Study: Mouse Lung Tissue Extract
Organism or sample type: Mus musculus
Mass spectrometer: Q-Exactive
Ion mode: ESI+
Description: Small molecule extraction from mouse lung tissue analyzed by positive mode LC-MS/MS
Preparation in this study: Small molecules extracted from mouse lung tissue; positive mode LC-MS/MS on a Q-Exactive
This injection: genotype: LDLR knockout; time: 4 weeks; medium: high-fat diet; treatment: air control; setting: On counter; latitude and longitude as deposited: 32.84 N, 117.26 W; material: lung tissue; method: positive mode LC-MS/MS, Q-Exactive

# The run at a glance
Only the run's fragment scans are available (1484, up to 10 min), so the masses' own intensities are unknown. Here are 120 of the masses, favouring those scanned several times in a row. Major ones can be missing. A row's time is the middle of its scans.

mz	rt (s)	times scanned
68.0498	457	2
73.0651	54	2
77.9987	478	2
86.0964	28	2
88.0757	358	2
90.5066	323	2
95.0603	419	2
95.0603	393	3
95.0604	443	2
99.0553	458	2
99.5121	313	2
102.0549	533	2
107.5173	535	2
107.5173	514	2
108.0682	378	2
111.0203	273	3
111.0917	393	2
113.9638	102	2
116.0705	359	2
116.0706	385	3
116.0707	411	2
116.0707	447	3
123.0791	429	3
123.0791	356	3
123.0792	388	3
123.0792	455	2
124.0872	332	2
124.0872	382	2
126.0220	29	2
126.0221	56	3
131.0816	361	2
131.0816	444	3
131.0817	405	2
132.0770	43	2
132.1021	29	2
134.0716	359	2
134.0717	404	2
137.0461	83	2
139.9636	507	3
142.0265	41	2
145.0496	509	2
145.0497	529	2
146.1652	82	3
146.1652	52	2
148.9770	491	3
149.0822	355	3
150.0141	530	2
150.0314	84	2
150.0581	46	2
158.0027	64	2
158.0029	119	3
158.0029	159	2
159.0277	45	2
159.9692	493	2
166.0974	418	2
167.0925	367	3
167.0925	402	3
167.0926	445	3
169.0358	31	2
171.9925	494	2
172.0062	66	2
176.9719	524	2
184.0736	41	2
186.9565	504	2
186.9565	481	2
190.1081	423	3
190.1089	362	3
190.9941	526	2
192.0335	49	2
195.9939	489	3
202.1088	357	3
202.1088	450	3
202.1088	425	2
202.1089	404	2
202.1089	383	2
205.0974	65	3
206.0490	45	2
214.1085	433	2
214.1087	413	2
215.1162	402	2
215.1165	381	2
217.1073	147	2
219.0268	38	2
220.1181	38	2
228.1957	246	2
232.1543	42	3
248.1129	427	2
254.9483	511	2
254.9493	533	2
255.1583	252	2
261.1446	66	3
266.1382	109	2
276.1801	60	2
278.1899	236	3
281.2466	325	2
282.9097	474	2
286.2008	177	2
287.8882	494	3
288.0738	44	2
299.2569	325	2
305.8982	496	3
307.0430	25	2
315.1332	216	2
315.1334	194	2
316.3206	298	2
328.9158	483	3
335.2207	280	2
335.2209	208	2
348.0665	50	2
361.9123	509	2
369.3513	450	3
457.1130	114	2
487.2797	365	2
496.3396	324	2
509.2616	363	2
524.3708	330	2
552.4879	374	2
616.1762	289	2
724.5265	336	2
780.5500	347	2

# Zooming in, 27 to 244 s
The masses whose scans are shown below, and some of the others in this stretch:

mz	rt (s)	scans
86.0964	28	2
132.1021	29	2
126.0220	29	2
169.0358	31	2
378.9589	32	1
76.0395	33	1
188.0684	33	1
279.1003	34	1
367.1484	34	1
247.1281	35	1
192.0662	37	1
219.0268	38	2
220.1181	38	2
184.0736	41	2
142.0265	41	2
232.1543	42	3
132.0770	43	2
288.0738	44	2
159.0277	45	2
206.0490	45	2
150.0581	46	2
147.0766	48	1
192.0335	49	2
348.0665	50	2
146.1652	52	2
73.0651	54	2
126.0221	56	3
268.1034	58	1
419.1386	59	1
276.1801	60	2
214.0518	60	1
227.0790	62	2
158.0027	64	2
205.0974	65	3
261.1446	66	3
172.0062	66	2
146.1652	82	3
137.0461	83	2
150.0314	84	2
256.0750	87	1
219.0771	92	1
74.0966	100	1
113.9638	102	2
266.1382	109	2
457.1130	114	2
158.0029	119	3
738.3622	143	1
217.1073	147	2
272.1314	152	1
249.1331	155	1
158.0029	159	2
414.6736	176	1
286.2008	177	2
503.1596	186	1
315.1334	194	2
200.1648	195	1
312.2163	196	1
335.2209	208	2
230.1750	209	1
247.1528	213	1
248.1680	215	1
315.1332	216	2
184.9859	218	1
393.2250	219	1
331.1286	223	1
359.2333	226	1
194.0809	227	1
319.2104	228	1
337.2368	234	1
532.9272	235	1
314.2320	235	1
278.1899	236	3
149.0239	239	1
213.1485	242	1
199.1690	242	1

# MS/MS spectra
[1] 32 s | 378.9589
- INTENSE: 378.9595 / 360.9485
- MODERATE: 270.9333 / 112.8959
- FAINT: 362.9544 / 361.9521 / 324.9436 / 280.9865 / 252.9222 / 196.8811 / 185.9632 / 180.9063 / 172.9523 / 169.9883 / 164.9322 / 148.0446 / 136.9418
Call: Likely inorganic or metal-containing ion. Confidence 0.80.

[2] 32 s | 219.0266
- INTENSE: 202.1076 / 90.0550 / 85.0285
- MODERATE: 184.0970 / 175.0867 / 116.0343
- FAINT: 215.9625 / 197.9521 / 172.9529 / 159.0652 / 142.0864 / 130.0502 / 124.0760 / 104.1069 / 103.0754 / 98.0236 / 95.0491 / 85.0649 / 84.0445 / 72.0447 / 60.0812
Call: Ion formula probably C6H12KO6+. A better scan would help confirm this. Some main peaks are unassigned, so the spectrum may be mixed.

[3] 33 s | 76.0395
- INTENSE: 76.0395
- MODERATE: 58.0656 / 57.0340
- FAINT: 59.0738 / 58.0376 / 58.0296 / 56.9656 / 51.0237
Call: The ion is C2H6NO2+.

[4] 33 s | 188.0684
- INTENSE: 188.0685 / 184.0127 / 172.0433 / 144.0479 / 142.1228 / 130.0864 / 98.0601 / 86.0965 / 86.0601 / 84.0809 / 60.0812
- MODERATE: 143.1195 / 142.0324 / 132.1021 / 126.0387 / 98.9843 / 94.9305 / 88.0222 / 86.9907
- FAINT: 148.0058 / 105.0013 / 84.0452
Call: Ion formula probably C9H11NNaO2+. Another ion of the same compound would help confirm this. Some main peaks are unassigned, so the spectrum may be mixed.

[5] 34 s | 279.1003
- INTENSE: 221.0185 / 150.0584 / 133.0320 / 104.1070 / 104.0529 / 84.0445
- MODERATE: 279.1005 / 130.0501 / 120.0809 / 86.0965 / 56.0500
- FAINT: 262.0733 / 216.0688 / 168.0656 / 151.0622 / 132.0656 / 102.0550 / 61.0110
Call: [M+H]+ of C10H18N2O5S; best candidate, uncertain: gamma-Glutamylmethionine, CSCCC(NC(=O)CCC(N)C(=O)O)C(=O)O. Confidence 0.64. Class: Carboxylic acids and derivatives.
Peak formulas, by exact mass:
- 56.0500: C3H6N+
- 61.0110: C2H5S+
- 84.0445: C4H6NO+
- 86.0965: C5H12N+
- 102.0550: C4H8NO2+
- 104.0529: C4H10NS+
- 104.1070: C5H14NO+
- 120.0809: C8H10N+
- 130.0501: C5H8NO3+
- 132.0656: C5H10NO3+
- 133.0320: C5H9O2S+
- 150.0584: C5H12NO2S+
- 168.0656: C8H10NO3+
- 216.0688: C9H14NO3S+ (CH5NO2 lost)
- 262.0733: C10H16NO5S+ (NH3 lost)
- 279.1005: C10H19N2O5S+ precursor
Chance of each structure for C10H18N2O5S [M+H]+:
- gamma-Glutamylmethionine, CSCCC(NC(=O)CCC(N)C(=O)O)C(=O)O: 64%
- something else: 36%

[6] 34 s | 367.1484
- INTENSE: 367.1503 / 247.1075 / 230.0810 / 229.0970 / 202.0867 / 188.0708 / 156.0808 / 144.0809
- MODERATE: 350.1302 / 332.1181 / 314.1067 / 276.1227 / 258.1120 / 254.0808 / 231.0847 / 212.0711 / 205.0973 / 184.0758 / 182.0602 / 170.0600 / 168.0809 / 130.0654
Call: Likely 1-beta-D-Glucopyranosyl-L-tryptophan, NC(Cc1cn(C2OC(CO)C(O)C(O)C2O)c2ccccc12)C(=O)O or a close isomer (C17H22N2O7, [M+H]+). Confidence 0.75.
Peak formulas, by exact mass:
- 130.0654: C9H8N+
- 144.0809: C10H10N+
- 156.0808: C11H10N+
- 168.0809: C12H10N+
- 170.0600: C11H8NO+
- 182.0602: C12H8NO+
- 184.0758: C12H10NO+
- 188.0708: C11H10NO2+
- 202.0867: C12H12NO2+
- 205.0973: C11H13N2O2+
- 229.0970: C13H13N2O2+
- 230.0810: C13H12NO3+
- 247.1075: C13H15N2O3+
- 254.0808: C15H12NO3+
- 258.1120: C15H16NO3+
- 276.1227: C15H18NO4+ (C2H5NO3 lost)
- 367.1503: C17H23N2O7+ precursor

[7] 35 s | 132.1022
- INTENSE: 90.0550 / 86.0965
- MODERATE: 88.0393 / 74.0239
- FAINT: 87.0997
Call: Tentatively Leucine, CC(C)CC(N)C(=O)O or a related isomer (C6H13NO2, [M+H]+). Confidence 0.63.
Peak formulas, by exact mass:
- 74.0239: C2H4NO2+ (C4H10 lost)
- 86.0965: C5H12N+ (CH2O2 lost)
- 88.0393: C3H6NO2+ (C3H8 lost)
- 90.0550: C3H8NO2+ (C3H6 lost)

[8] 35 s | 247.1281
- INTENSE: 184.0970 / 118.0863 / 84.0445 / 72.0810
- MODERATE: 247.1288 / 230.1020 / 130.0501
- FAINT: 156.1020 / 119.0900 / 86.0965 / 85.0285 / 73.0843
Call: [M+H]+ of C10H18N2O5; best candidate, uncertain: gamma-glutamylvaline, CC(C)C(NC(=O)CCC(N)C(=O)O)C(=O)O. Confidence 0.70. Class: Carboxylic acids and derivatives.
Peak formulas, by exact mass:
- 72.0810: C4H10N+
- 84.0445: C4H6NO+
- 85.0285: C4H5O2+
- 86.0965: C5H12N+
- 118.0863: C5H12NO2+
- 130.0501: C5H8NO3+
- 156.1020: C8H14NO2+ (C2H5NO3 lost)
- 184.0970: C9H14NO3+ (CH5NO2 lost)
- 230.1020: C10H16NO5+ (NH3 lost)
- 247.1288: C10H19N2O5+ precursor
Chance of each structure for C10H18N2O5 [M+H]+:
- gamma-glutamylvaline, CC(C)C(NC(=O)CCC(N)C(=O)O)C(=O)O: 70%
- 2-amino-5-[[(1S)-1-carboxybutyl]amino]-5-oxopentanoic acid, CCCC(NC(=O)CCC(N)C(=O)O)C(=O)O: 4%
- something else: 26%

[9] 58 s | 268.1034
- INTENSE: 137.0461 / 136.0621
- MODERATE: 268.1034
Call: Likely Adenosine, Nc1ncnc2c1ncn2C1OC(CO)C(O)C1O or a close isomer (C10H13N5O4, [M+H]+). Confidence 0.82. Class: Purine nucleosides.
Peak formulas, by exact mass:
- 136.0621: C5H6N5+
- 137.0461: C5H5N4O+
- 268.1034: C10H14N5O4+ precursor
Chance of each structure for C10H13N5O4 [M+H]+:
- Adenosine, Nc1ncnc2c1ncn2C1OC(CO)C(O)C1O: 40%
- something else: 60%

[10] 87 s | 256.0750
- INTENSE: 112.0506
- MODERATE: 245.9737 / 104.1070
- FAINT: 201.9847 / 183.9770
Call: Formula candidates: C10H14N3O3S+ 0.36.

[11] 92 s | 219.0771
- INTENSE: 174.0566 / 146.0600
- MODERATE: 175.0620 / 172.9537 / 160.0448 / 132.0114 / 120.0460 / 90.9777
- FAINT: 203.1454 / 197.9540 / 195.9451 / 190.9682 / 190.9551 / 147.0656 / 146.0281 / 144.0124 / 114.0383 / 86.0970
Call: C11H11N2O3+; most likely C11H10N2O3 as [M+H]+. No structure assigned.

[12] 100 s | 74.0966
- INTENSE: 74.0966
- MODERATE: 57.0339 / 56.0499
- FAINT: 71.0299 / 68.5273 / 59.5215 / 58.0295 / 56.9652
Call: Ion formula probably C4H12N+.

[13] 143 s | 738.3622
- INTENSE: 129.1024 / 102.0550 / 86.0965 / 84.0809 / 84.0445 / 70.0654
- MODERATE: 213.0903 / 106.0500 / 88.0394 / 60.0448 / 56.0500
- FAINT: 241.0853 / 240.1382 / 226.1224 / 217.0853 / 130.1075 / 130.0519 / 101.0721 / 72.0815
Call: Small ions: 106.0500 C3H8NO3+, 102.0550 C4H8NO2+, 101.0721 C4H9N2O+, 88.0394 C3H6NO2+, 86.0965 C5H12N+, 84.0809 C5H10N+, 84.0445 C4H6NO+, 72.0815 C4H10N+, 70.0654 C4H8N+, 60.0448 C2H6NO+, 56.0500 C3H6N+. Often a marker: 86.0965 (leucine or isoleucine immonium), 84.0809 (lysine or pipecolate immonium), 84.0445 (glutamate or glutamine fragment); isomers are possible.

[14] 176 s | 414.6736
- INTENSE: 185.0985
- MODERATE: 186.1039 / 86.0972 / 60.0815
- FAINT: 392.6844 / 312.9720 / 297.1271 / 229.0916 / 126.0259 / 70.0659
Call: Small ions: 86.0972 C5H12N+, 70.0659 C4H8N+, 60.0815 C3H10N+.

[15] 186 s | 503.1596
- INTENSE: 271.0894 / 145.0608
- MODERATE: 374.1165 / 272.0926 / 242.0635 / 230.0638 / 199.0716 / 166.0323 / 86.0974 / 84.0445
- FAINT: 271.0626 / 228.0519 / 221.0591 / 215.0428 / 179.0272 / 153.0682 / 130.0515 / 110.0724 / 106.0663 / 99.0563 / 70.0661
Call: Neutral losses: C5H7NO3 to 374.1165. Small ions: 106.0663 C7H8N+, 99.0563 C4H7N2O+, 86.0974 C5H12N+, 84.0445 C4H6NO+, 70.0661 C4H8N+.

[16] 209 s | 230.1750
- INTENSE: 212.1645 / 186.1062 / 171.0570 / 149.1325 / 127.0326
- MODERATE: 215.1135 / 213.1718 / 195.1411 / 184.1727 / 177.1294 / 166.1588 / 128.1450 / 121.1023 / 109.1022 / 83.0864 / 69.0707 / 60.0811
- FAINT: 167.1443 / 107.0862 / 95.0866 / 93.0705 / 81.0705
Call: The ion is C12H24NO3+. Confidence 0.98.
Peak formulas, by exact mass:
- 60.0811: C3H10N+
- 69.0707: C5H9+
- 81.0705: C6H9+
- 83.0864: C6H11+
- 93.0705: C7H9+
- 95.0866: C7H11+
- 107.0862: C8H11+
- 109.1022: C8H13+
- 121.1023: C9H13+
- 149.1325: C11H17+
- 166.1588: C11H20N+ (CH2O2 + H2O lost)
- 167.1443: C11H19O+ (CH5NO2 lost)
- 212.1645: C12H22NO2+ (H2O lost)

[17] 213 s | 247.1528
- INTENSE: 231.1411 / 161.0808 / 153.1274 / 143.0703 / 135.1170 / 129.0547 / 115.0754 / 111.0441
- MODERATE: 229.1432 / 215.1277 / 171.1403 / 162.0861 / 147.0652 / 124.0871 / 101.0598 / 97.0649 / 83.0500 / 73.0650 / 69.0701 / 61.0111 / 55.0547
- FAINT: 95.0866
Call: C12H23O5+; most likely C12H22O5 as [M+H]+. No structure assigned. Confidence 0.94.
Peak formulas, by exact mass:
- 55.0547: C4H7+
- 69.0701: C5H9+
- 73.0650: C4H9O+
- 83.0500: C5H7O+
- 95.0866: C7H11+
- 97.0649: C6H9O+
- 101.0598: C5H9O2+
- 111.0441: C6H7O2+
- 115.0754: C6H11O2+
- 129.0547: C6H9O3+
- 135.1170: C10H15+
- 143.0703: C7H11O3+
- 147.0652: C6H11O4+
- 153.1274: C10H17O+ (C2H6O4 lost)
- 161.0808: C7H13O4+ (C5H10O lost)
- 215.1277: C11H19O4+ (CH4O lost)
- 229.1432: C12H21O4+ (H2O lost)

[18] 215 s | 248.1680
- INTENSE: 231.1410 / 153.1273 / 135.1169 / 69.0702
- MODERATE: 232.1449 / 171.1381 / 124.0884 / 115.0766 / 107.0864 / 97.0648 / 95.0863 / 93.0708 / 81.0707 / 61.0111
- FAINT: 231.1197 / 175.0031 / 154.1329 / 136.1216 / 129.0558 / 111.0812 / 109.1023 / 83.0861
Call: The ion is C12H26NO2S+. Confidence 0.98.
Peak formulas, by exact mass:
- 61.0111: C2H5S+
- 69.0702: C5H9+
- 81.0707: C6H9+
- 83.0861: C6H11+
- 93.0708: C7H9+
- 95.0863: C7H11+
- 97.0648: C6H9O+
- 107.0864: C8H11+
- 109.1023: C8H13+
- 111.0812: C7H11O+
- 135.1169: C10H15+
- 153.1273: C10H17O+
- 171.1381: C10H19O2+ (C2H7NS lost)
- 231.1410: C12H23O2S+ (NH3 lost)

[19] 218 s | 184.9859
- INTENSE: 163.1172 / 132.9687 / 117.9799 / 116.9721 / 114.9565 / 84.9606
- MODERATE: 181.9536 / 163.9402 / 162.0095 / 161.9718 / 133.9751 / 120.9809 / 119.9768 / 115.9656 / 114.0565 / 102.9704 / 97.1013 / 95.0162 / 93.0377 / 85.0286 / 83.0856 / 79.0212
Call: Unassigned.

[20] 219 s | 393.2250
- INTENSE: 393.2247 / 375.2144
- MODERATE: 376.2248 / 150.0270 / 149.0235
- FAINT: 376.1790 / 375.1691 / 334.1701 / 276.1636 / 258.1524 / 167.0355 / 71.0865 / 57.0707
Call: C20H34NaO6+; most likely C20H34O6 as [M+Na]+. No structure assigned. Confidence 0.90.
Peak formulas, by exact mass:
- 57.0707: C4H9+
- 71.0865: C5H11+
- 149.0235: C8H5O3+
- 375.2144: C20H32NaO5+ (H2O lost)
- 376.2248: C20H33NaO5+•
- 393.2247: C20H34NaO6+ precursor

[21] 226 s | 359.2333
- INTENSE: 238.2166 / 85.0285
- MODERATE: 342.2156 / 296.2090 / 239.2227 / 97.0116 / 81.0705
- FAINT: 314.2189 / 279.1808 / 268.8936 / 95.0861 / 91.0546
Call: Ion formula probably C18H35N2O3S+. Confidence 0.73. Class: Carboxylic acids and derivatives.
Peak formulas, by exact mass:
- 81.0705: C6H9+
- 85.0285: C4H5O2+
- 91.0546: C7H7+
- 95.0861: C7H11+
- 97.0116: C5H5S+
- 238.2166: C15H28NO+
- 296.2090: C16H28N2O3+•

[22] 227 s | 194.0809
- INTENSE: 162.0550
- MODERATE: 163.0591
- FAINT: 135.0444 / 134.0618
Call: C10H12NO3+; most likely C10H11NO3 as [M+H]+. No structure assigned. Confidence 0.85.
Peak formulas, by exact mass:
- 135.0444: C8H7O2+ (C2H5NO lost)
- 162.0550: C9H8NO2+ (CH4O lost)

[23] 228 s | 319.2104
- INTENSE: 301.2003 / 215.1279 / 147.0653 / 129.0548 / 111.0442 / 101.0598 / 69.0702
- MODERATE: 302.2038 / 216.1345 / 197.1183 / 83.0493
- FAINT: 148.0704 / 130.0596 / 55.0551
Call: C16H31O6+; most likely C16H30O6 as [M+H]+. No structure assigned. Confidence 0.98. Class: Fatty Acyls.
Peak formulas, by exact mass:
- 55.0551: C4H7+
- 69.0702: C5H9+
- 83.0493: C5H7O+
- 101.0598: C5H9O2+
- 111.0442: C6H7O2+
- 129.0548: C6H9O3+
- 147.0653: C6H11O4+
- 215.1279: C11H19O4+
- 301.2003: C16H29O5+ (H2O lost)
Chance of each structure for C16H30O6 [M+H]+:
- bis(3-hydroxy-2,2-dimethylpropyl) hexanedioate, CC(C)(CO)COC(=O)CCCCC(=O)OCC(C)(C)CO: 21%
- bis(5-hydroxypentyl) hexanedioate, O=C(CCCCC(=O)OCCCCCO)OCCCCCO: 5%
- something else: 74%

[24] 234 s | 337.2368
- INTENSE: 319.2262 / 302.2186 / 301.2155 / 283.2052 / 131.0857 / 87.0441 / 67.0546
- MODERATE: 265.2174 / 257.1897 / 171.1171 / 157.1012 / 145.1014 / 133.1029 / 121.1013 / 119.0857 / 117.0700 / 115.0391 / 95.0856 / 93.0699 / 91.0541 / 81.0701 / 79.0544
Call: The ion is C20H33O4+. Confidence 1.00.
Peak formulas, by exact mass:
- 67.0546: C5H7+
- 79.0544: C6H7+
- 81.0701: C6H9+
- 87.0441: C4H7O2+
- 91.0541: C7H7+
- 93.0699: C7H9+
- 95.0856: C7H11+
- 115.0391: C5H7O3+
- 117.0700: C9H9+
- 119.0857: C9H11+
- 121.1013: C9H13+
- 131.0857: C10H11+
- 145.1014: C11H13+
- 157.1012: C12H13+
- 171.1171: C13H15+
- 257.1897: C18H25O+
- 265.2174: C17H29O2+ (C3H4O2 lost)
- 283.2052: C20H27O+ (3 H2O lost)
- 301.2155: C20H29O2+ (2 H2O lost)
- 319.2262: C20H31O3+ (H2O lost)

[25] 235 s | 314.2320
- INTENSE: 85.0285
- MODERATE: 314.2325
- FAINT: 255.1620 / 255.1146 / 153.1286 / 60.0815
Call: The ion is C17H32NO4+. Confidence 1.00. Class: Fatty Acyls.
Peak formulas, by exact mass:
- 60.0815: C3H10N+
- 85.0285: C4H5O2+
- 153.1286: C10H17O+
- 314.2325: C17H32NO4+ precursor

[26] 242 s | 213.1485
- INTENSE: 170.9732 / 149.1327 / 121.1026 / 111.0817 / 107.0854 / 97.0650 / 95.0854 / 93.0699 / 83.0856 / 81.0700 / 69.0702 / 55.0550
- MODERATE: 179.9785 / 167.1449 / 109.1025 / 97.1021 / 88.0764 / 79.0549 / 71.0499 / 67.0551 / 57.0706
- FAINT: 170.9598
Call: Dodecanedioic acid, C12H22O4, [M+H-H2O]+, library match (level 2). SMILES O=C(O)CCCCCCCCCCC(=O)O In shorthand, FA 12:1;O2. Chain, branch and double-bond positions are not determined.
Peak formulas, by exact mass:
- 55.0550: C4H7+
- 57.0706: C4H9+
- 67.0551: C5H7+
- 69.0702: C5H9+
- 71.0499: C4H7O+
- 79.0549: C6H7+
- 81.0700: C6H9+
- 83.0856: C6H11+
- 93.0699: C7H9+
- 95.0854: C7H11+
- 97.0650: C6H9O+
- 97.1021: C7H13+
- 107.0854: C8H11+
- 149.1327: C11H17+ (CH2O2 + H2O lost)

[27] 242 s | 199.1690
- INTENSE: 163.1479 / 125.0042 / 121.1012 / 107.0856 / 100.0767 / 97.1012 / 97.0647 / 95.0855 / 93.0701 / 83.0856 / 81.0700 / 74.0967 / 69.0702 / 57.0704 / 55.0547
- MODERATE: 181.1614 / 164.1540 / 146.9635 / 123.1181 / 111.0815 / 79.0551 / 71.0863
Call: The ion is C12H23O2+. Confidence 1.00.
Peak formulas, by exact mass:
- 55.0547: C4H7+
- 57.0704: C4H9+
- 69.0702: C5H9+
- 71.0863: C5H11+
- 79.0551: C6H7+
- 81.0700: C6H9+
- 83.0856: C6H11+
- 93.0701: C7H9+
- 95.0855: C7H11+
- 97.0647: C6H9O+
- 97.1012: C7H13+
- 107.0856: C8H11+
- 111.0815: C7H11O+ (C5H12O lost)
- 121.1012: C9H13+
- 163.1479: C12H19+ (2 H2O lost)

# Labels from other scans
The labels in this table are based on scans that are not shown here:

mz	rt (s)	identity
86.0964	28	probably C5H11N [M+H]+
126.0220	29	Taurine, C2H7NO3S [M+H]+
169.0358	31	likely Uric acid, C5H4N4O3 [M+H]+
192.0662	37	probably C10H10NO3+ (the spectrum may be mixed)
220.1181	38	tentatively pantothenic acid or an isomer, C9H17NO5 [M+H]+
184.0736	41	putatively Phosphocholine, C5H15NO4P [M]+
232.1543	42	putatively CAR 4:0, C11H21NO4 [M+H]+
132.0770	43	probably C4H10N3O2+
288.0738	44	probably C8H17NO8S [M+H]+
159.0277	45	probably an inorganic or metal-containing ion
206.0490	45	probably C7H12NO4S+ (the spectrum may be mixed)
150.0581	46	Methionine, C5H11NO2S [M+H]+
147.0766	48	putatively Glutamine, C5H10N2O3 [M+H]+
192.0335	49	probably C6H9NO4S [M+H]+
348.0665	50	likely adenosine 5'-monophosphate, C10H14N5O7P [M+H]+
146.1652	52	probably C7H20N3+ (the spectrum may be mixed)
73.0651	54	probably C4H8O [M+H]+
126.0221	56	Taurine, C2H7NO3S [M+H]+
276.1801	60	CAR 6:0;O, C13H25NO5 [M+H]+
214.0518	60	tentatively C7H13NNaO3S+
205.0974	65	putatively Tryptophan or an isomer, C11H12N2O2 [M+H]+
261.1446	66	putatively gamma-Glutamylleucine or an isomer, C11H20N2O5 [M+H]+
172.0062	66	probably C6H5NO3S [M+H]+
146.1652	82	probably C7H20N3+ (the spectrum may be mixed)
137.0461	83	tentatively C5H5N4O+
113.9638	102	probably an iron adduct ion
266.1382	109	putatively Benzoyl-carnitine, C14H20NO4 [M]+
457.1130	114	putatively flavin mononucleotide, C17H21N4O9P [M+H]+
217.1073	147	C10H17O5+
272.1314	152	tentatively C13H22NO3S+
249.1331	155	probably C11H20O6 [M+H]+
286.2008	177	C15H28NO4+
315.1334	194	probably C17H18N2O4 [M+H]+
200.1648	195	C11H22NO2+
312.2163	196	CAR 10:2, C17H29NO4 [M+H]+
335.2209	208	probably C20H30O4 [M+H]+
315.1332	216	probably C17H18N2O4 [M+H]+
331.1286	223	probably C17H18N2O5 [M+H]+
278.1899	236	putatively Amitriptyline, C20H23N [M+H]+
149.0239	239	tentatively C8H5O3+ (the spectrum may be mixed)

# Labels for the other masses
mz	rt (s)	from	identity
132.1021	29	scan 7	tentatively Leucine or an isomer, C6H13NO2 [M+H]+
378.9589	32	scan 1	probably an inorganic or metal-containing ion
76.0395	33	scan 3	probably C2H6NO2+
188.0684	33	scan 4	tentatively C9H11NNaO2+ (the spectrum may be mixed)
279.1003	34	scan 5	tentatively gamma-Glutamylmethionine, C10H18N2O5S [M+H]+
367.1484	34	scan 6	likely 1-beta-D-Glucopyranosyl-L-tryptophan or an isomer, C17H22N2O7 [M+H]+
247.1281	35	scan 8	tentatively gamma-glutamylvaline, C10H18N2O5 [M+H]+
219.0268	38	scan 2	tentatively C6H12KO6+ (the spectrum may be mixed)
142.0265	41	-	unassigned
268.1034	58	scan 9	likely Adenosine or an isomer, C10H13N5O4 [M+H]+
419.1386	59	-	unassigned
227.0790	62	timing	probably [M+Na]+ of the molecule that gives 205.0974 (putatively Tryptophan or an isomer)
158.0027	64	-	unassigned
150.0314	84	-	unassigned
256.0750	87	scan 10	unassigned
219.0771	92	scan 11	probably C11H10N2O3 [M+H]+
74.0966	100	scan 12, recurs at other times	tentatively C4H12N+ (perhaps background, or a peak's tail)
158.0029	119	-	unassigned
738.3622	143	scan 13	unassigned
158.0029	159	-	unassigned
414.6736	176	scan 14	unassigned
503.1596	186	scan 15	unassigned
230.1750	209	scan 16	C12H24NO3+
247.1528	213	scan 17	probably C12H22O5 [M+H]+
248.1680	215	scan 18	C12H26NO2S+
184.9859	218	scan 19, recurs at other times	unassigned (perhaps background, or a peak's tail)
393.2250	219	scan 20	probably C20H34O6 [M+Na]+
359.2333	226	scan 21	tentatively C18H35N2O3S+
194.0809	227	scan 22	probably C10H11NO3 [M+H]+
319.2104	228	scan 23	probably C16H30O6 [M+H]+
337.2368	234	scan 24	C20H33O4+
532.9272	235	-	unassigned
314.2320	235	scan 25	C17H32NO4+
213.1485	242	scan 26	putatively Dodecanedioic acid or an isomer, C12H22O4 [M+H-H2O]+
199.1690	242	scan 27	C12H23O2+

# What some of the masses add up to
- At 65 s, 2 masses probably come from one molecule, putatively Tryptophan or an isomer (C11H12N2O2): 205.0974 [M+H]+ and 227.0790 [M+Na]+.